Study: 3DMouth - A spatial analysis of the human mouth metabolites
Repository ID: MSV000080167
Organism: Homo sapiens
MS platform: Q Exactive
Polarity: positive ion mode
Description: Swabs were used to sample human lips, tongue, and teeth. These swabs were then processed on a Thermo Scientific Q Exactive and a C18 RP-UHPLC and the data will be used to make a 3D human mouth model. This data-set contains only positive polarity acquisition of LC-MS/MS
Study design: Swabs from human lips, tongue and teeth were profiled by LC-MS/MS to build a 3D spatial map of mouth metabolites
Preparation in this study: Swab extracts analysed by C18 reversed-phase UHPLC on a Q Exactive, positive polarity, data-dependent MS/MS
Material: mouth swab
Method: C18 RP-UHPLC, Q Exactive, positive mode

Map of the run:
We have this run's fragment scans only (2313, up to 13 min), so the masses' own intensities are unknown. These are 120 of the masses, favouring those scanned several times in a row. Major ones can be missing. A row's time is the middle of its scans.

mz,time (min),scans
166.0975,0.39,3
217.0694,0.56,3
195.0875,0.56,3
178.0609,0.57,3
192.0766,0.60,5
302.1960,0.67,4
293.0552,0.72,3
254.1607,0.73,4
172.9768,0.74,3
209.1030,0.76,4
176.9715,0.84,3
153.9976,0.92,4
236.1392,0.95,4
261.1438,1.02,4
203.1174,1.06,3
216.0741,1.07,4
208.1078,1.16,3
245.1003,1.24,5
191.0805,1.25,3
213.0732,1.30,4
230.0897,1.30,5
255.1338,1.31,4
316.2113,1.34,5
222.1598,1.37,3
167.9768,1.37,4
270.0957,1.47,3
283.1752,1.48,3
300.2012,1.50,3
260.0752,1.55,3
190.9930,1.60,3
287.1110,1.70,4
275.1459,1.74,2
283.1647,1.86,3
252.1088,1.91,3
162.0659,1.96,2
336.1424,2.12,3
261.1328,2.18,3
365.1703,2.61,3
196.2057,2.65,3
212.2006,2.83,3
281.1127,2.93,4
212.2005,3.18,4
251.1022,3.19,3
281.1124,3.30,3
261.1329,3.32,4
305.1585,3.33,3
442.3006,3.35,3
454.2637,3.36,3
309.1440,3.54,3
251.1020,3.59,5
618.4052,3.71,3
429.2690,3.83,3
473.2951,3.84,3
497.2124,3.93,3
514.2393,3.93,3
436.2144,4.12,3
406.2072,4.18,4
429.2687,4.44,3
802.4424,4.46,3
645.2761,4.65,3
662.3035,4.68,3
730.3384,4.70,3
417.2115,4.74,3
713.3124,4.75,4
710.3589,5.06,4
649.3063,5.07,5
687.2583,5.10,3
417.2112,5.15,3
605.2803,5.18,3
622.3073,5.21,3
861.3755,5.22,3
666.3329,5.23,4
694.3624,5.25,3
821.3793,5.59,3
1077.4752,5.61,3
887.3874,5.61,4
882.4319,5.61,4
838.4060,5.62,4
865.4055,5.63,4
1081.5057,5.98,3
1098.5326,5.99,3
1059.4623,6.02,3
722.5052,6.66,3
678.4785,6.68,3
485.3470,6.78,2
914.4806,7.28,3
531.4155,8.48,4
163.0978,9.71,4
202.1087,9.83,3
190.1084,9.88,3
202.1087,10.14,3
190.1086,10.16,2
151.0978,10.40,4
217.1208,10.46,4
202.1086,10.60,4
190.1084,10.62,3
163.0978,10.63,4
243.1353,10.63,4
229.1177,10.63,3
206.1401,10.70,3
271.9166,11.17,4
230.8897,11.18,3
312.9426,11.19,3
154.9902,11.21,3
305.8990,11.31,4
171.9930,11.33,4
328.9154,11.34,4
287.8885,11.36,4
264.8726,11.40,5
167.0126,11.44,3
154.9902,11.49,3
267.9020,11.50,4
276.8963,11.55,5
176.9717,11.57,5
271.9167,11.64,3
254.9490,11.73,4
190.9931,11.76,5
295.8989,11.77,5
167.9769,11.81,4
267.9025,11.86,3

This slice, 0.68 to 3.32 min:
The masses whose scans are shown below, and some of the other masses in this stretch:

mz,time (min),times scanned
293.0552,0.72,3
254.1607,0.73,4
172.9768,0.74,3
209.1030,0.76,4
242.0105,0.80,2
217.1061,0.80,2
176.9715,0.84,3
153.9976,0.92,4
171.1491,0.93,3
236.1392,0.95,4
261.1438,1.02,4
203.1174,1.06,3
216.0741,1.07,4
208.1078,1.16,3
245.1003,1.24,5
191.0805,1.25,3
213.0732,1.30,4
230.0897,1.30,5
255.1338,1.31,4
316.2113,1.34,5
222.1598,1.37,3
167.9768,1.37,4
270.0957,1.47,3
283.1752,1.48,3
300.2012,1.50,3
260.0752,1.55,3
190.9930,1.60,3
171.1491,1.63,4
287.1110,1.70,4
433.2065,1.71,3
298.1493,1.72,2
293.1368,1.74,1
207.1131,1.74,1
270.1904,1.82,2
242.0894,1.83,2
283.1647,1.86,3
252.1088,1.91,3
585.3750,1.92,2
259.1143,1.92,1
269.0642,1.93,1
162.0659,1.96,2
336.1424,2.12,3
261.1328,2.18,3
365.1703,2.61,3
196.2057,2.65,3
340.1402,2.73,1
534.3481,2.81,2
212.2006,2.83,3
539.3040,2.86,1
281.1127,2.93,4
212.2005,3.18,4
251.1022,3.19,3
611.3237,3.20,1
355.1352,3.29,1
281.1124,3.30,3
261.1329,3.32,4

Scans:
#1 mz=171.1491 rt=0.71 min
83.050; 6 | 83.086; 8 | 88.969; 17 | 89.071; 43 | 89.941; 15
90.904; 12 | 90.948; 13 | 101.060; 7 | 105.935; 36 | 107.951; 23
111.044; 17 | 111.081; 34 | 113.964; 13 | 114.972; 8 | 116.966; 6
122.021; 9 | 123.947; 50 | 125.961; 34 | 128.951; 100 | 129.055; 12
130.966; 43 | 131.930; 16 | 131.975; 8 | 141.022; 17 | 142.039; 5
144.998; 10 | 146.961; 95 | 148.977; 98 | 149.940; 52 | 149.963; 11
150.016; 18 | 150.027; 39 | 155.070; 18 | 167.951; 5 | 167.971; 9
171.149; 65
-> Tentative composition C9H19N2O+. Much of the strong signal is not assigned to this ion.

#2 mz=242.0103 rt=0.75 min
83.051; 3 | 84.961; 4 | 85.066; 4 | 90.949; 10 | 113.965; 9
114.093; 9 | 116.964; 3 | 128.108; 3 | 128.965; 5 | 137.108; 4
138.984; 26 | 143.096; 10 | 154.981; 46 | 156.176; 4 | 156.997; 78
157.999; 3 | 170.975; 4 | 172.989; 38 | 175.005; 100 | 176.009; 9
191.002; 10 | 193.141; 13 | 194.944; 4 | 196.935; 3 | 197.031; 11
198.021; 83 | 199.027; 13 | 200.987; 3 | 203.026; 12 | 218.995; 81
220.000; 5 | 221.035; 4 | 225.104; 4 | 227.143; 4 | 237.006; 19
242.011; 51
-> Likely iron adduct ion: FeC8H12NO4+.

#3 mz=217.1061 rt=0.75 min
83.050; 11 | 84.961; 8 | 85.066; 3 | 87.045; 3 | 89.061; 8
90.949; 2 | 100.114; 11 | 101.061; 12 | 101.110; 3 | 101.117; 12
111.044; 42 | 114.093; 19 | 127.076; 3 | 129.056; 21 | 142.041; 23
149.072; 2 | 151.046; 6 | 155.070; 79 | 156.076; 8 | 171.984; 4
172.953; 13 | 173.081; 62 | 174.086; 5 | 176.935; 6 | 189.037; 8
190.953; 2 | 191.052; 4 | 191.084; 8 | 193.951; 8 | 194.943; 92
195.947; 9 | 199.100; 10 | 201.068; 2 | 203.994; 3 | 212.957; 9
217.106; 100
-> Composition C10H17O5+; not identified further. This scan alone may not settle the call.

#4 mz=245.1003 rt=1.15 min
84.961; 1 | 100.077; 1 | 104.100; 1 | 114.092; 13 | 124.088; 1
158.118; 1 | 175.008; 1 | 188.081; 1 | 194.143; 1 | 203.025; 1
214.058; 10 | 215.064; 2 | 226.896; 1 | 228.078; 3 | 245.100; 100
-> Tentative composition C10H14N4NaO2+.
Peaks: m/z 245.100 C10H14N4NaO2+ (precursor) | m/z 214.058 C9H9N3NaO2+ | m/z 124.088 C6H10N3+ | m/z 114.092 C6H12NO+ | m/z 100.077 C5H10NO+

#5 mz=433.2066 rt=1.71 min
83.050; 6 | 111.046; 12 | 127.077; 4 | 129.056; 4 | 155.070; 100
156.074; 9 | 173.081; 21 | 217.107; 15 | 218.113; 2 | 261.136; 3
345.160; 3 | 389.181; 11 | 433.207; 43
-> Tentatively 1,4,7,14,17,20-hexaoxacyclohexacosane-8,13,21,26-tetrone, O=C1CCCCC(=O)OCCOCCOC(=O)CCCCC(=O)OCCOCCO1 (C20H32O10, [M+H]+). Likely class: Carboxylic acids and derivatives.
Peaks: m/z 433.207 C20H33O10+ (precursor) | m/z 389.181 C18H29O9+ | m/z 217.107 C10H17O5+ | m/z 173.081 C8H13O4+ | m/z 83.050 C5H7O+
Ranked candidates for C20H32O10 [M+H]+: 67% 1,4,7,14,17,20-hexaoxacyclohexacosane-8,13,21,26-tetrone, O=C1CCCCC(=O)OCCOCCOC(=O)CCCCC(=O)OCCOCCO1 | 33% other

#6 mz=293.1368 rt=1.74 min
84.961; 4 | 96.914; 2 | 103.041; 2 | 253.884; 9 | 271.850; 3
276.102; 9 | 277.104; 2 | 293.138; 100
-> Tentative composition C15H18N4NaO+. Another ion of the same compound would help confirm this.

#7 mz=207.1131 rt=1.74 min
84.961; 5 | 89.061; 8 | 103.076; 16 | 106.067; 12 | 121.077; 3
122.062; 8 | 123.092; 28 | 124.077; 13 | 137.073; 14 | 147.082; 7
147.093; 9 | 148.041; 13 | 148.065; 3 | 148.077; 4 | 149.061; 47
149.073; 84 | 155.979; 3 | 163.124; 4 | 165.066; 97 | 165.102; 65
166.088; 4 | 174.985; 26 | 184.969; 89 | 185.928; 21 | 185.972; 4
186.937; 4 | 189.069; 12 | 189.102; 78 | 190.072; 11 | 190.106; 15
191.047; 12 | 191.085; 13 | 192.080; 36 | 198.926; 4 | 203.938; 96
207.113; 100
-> Composition C11H15N2O2+; not identified further. This scan alone may not settle the call. Much of the strong signal is not assigned to this ion.

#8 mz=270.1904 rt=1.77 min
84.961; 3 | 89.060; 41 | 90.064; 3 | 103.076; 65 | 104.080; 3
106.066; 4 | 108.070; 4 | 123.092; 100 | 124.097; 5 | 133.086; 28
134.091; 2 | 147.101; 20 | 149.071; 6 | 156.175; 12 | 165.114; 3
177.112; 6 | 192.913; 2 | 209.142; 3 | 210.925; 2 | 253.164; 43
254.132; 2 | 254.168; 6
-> Composition C11H28NO6+; not identified further.
Peaks: m/z 253.164 C11H25O6+ | m/z 177.112 C8H17O4+ | m/z 156.175 C10H22N+ | m/z 147.101 C7H15O3+ | m/z 103.076 C5H11O2+ | m/z 89.060 C4H9O2+

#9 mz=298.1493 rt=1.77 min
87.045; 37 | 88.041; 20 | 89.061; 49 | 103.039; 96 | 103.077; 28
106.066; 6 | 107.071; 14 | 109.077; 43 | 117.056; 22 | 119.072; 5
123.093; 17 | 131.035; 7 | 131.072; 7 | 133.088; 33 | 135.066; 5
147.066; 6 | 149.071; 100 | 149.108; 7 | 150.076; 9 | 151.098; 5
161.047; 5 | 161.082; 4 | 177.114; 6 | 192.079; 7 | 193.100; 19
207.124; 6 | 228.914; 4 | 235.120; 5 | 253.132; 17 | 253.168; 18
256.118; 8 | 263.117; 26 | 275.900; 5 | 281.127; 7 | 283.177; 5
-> Tentative composition C11H24NO8+. Another ion of the same compound would help confirm this.
Peaks: m/z 235.120 C10H19O6+ | m/z 207.124 C9H19O5+ | m/z 161.082 C7H13O4+ | m/z 147.066 C6H11O4+ | m/z 135.066 C5H11O4+ | m/z 131.072 C6H11O3+ | m/z 131.035 C5H7O4+ | m/z 119.072 C5H11O3+ | m/z 117.056 C5H9O3+ | m/z 107.071 C4H11O3+ | m/z 103.039 C4H7O3+ | m/z 89.061 C4H9O2+ | m/z 87.045 C4H7O2+

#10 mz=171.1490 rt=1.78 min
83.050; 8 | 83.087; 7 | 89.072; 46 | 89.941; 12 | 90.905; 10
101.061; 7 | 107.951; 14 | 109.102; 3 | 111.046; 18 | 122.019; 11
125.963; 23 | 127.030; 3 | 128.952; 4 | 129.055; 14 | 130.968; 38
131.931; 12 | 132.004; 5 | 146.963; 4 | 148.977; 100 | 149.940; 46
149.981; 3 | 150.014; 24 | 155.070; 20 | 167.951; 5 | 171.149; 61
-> Tentative composition C9H19N2O+. This spectrum alone may not be enough to confirm it. Much of the strong signal is not assigned to this ion.

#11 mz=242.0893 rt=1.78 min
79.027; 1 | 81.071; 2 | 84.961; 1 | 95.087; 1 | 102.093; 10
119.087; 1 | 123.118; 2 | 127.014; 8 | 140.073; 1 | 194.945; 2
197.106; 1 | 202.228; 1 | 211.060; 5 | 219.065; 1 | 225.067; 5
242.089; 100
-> Composition C11H13N3NaO2+; not identified further. Another ion of the same compound would help confirm this.

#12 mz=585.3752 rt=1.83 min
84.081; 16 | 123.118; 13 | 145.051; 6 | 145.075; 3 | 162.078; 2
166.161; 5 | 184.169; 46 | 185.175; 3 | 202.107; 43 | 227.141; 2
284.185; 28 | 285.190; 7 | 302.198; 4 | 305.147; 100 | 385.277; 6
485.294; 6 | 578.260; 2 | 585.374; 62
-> Tentative composition C30H53N2O9+. This scan alone may not settle the call.
Peaks: m/z 585.374 C30H53N2O9+ (precursor) | m/z 485.294 C29H41O6+ | m/z 302.198 C15H28NO5+ | m/z 284.185 C15H26NO4+ | m/z 202.107 C9H16NO4+ | m/z 184.169 C11H22NO+ | m/z 84.081 C5H10N+

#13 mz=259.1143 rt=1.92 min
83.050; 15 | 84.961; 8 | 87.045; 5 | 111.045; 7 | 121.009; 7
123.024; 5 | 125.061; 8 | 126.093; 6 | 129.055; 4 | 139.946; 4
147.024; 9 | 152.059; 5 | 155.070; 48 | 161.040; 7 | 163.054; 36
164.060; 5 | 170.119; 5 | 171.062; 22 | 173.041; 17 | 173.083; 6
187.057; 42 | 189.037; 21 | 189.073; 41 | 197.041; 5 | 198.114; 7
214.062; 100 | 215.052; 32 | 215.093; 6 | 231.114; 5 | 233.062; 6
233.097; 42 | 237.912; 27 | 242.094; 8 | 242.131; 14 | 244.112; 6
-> Low-mass fragments fit 111.045 C6H7O2+, 83.050 C5H7O+.

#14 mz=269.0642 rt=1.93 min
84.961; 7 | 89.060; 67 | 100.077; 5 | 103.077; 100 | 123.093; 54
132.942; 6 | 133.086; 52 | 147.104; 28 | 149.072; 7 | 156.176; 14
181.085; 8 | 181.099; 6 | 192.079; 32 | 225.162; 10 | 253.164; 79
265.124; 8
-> Low-mass fragments fit 103.077 C5H11O2+, 89.060 C4H9O2+. Often a marker: 89.060 (polyethylene glycol unit); isomers are possible.

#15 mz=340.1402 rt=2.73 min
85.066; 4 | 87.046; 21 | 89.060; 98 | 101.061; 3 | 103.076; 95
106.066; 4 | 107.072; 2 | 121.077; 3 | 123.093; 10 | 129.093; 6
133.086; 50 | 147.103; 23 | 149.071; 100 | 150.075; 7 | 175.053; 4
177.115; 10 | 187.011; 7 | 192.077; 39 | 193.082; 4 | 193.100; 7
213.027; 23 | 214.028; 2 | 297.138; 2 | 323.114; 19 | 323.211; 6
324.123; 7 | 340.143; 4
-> Mass differences fit NH3 to 323.114. Low-mass fragments fit 89.060 C4H9O2+, 87.046 C4H7O2+. Often a marker: 89.060 (polyethylene glycol unit); isomers are possible.

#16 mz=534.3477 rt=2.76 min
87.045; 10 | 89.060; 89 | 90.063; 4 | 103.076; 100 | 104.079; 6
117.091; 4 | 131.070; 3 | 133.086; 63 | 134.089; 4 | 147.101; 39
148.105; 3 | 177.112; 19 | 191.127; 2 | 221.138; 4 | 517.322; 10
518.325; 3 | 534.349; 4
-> Likely COCCOCCOCCOCCOCCOCCOCCOCCOCCOCCOCCO (C23H48O12, [M+NH4]+).
Peaks: m/z 534.349 C23H52NO12+ (precursor) | m/z 517.322 C23H49O12+ | m/z 177.112 C8H17O4+ | m/z 147.101 C7H15O3+ from *CCOCCOCCOC | m/z 117.091 C6H13O2+ | m/z 103.076 C5H11O2+ from *CCOCCOC | m/z 89.060 C4H9O2+ | m/z 87.045 C4H7O2+
Ranked candidates for C23H48O12 [M+NH4]+: 77% COCCOCCOCCOCCOCCOCCOCCOCCOCCOCCOCCO | 23% other

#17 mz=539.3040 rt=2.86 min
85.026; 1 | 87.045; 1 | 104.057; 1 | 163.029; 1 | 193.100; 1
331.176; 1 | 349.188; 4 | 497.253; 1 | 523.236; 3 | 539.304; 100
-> Appears at about the same time as scan 16, and together they fit one molecule, C23H48O12, as [M+NH4]+ there and [M+Na]+ here. So this ion is probably C23H48NaO12+.

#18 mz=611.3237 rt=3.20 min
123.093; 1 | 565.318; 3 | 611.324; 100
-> Likely formula C26H52O14 ([M+Na]+, ion C26H52NaO14+). Another ion of the same compound would help confirm this.
Peaks: m/z 611.324 C26H52NaO14+ (precursor) | m/z 565.318 C25H50NaO12+

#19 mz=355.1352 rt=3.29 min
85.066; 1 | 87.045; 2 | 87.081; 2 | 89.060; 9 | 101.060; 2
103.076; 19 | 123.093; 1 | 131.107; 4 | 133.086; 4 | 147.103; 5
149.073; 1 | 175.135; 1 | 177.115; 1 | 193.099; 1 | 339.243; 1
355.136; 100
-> Tentative composition C15H24NaO8+. Another ion of the same compound would help confirm this.
Peaks: m/z 355.136 C15H24NaO8+ (precursor) | m/z 131.107 C7H15O2+ | m/z 103.076 C5H11O2+ | m/z 101.060 C5H9O2+ | m/z 89.060 C4H9O2+ | m/z 87.081 C5H11O+ | m/z 87.045 C4H7O2+

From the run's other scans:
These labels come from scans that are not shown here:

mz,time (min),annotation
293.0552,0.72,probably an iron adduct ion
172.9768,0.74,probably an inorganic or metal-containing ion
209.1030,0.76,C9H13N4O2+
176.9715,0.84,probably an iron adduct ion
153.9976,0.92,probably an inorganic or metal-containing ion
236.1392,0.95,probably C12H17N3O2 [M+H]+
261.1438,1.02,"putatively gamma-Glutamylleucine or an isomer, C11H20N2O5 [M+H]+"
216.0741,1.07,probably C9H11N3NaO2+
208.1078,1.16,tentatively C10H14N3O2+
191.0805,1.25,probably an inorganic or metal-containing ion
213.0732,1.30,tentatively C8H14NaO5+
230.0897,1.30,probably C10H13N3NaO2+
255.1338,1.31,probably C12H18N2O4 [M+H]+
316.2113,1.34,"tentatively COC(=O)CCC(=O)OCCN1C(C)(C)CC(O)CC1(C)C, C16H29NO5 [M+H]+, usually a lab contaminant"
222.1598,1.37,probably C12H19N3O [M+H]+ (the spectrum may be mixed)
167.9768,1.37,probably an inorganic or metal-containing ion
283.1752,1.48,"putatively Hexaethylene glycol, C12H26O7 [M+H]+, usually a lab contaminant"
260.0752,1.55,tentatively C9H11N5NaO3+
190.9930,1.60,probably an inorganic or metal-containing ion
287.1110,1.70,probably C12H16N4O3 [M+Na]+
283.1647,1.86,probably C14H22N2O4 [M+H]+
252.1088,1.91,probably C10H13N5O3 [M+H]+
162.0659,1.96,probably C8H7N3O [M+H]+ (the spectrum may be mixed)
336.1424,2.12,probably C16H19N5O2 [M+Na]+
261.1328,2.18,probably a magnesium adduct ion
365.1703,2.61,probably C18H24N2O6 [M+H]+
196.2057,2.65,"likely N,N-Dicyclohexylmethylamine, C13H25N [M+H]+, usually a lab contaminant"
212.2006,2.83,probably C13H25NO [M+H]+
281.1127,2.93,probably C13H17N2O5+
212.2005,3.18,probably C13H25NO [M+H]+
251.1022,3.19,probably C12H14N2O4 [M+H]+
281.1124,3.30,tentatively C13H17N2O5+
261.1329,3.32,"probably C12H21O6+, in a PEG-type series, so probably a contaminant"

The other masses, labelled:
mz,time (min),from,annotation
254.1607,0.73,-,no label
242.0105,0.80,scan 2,probably an iron adduct ion
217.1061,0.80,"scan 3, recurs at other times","probably C10H17O5+ (perhaps background, or a peak's tail)"
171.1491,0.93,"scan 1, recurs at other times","tentatively C9H19N2O+ (the spectrum may be mixed) (perhaps background, or a peak's tail)"
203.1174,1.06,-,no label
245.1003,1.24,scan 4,tentatively C10H14N4NaO2+
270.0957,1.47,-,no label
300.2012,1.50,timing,"probably [M+NH4]+ of the molecule that gives 283.1752 (putatively Hexaethylene glycol), usually a lab contaminant"
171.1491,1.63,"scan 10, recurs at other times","tentatively C9H19N2O+ (the spectrum may be mixed) (perhaps background, or a peak's tail)"
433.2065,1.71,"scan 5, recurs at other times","tentatively 1,4,7,14,17,20-hexaoxacyclohexacosane-8,13,21,26-tetrone, C20H32O10 [M+H]+, usually a lab contaminant (perhaps background, or a peak's tail)"
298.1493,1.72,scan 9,tentatively C11H24NO8+
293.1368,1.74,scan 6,tentatively C15H18N4NaO+
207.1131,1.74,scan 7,probably C11H15N2O2+ (the spectrum may be mixed)
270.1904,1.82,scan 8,"C11H28NO6+, in a PEG-type series, so probably a contaminant"
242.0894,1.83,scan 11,probably C11H13N3NaO2+
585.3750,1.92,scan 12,tentatively C30H53N2O9+
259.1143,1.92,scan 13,no label
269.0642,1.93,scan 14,no label
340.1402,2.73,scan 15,no label
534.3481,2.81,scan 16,"likely COCCOCCOCCOCCOCCOCCOCCOCCOCCOCCOCCO, C23H48O12 [M+NH4]+, usually a lab contaminant"
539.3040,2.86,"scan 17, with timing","probably [M+Na]+ of the molecule that gives 534.3481 (likely COCCOCCOCCOCCOCCOCCOCCOCCOCCOCCOCCO), usually a lab contaminant"
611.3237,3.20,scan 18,probably C26H52O14 [M+Na]+
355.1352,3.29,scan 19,tentatively C15H24NaO8+

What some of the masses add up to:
- At 1.48 min, 2 masses probably come from one molecule, putatively Hexaethylene glycol (C12H26O7), usually a lab contaminant: 283.1752 [M+H]+ and 300.2012 [M+NH4]+.
- At 2.81 min, 2 masses probably come from one molecule, likely COCCOCCOCCOCCOCCOCCOCCOCCOCCOCCOCCO (C23H48O12), usually a lab contaminant: 534.3481 [M+NH4]+ and 539.3040 [M+Na]+.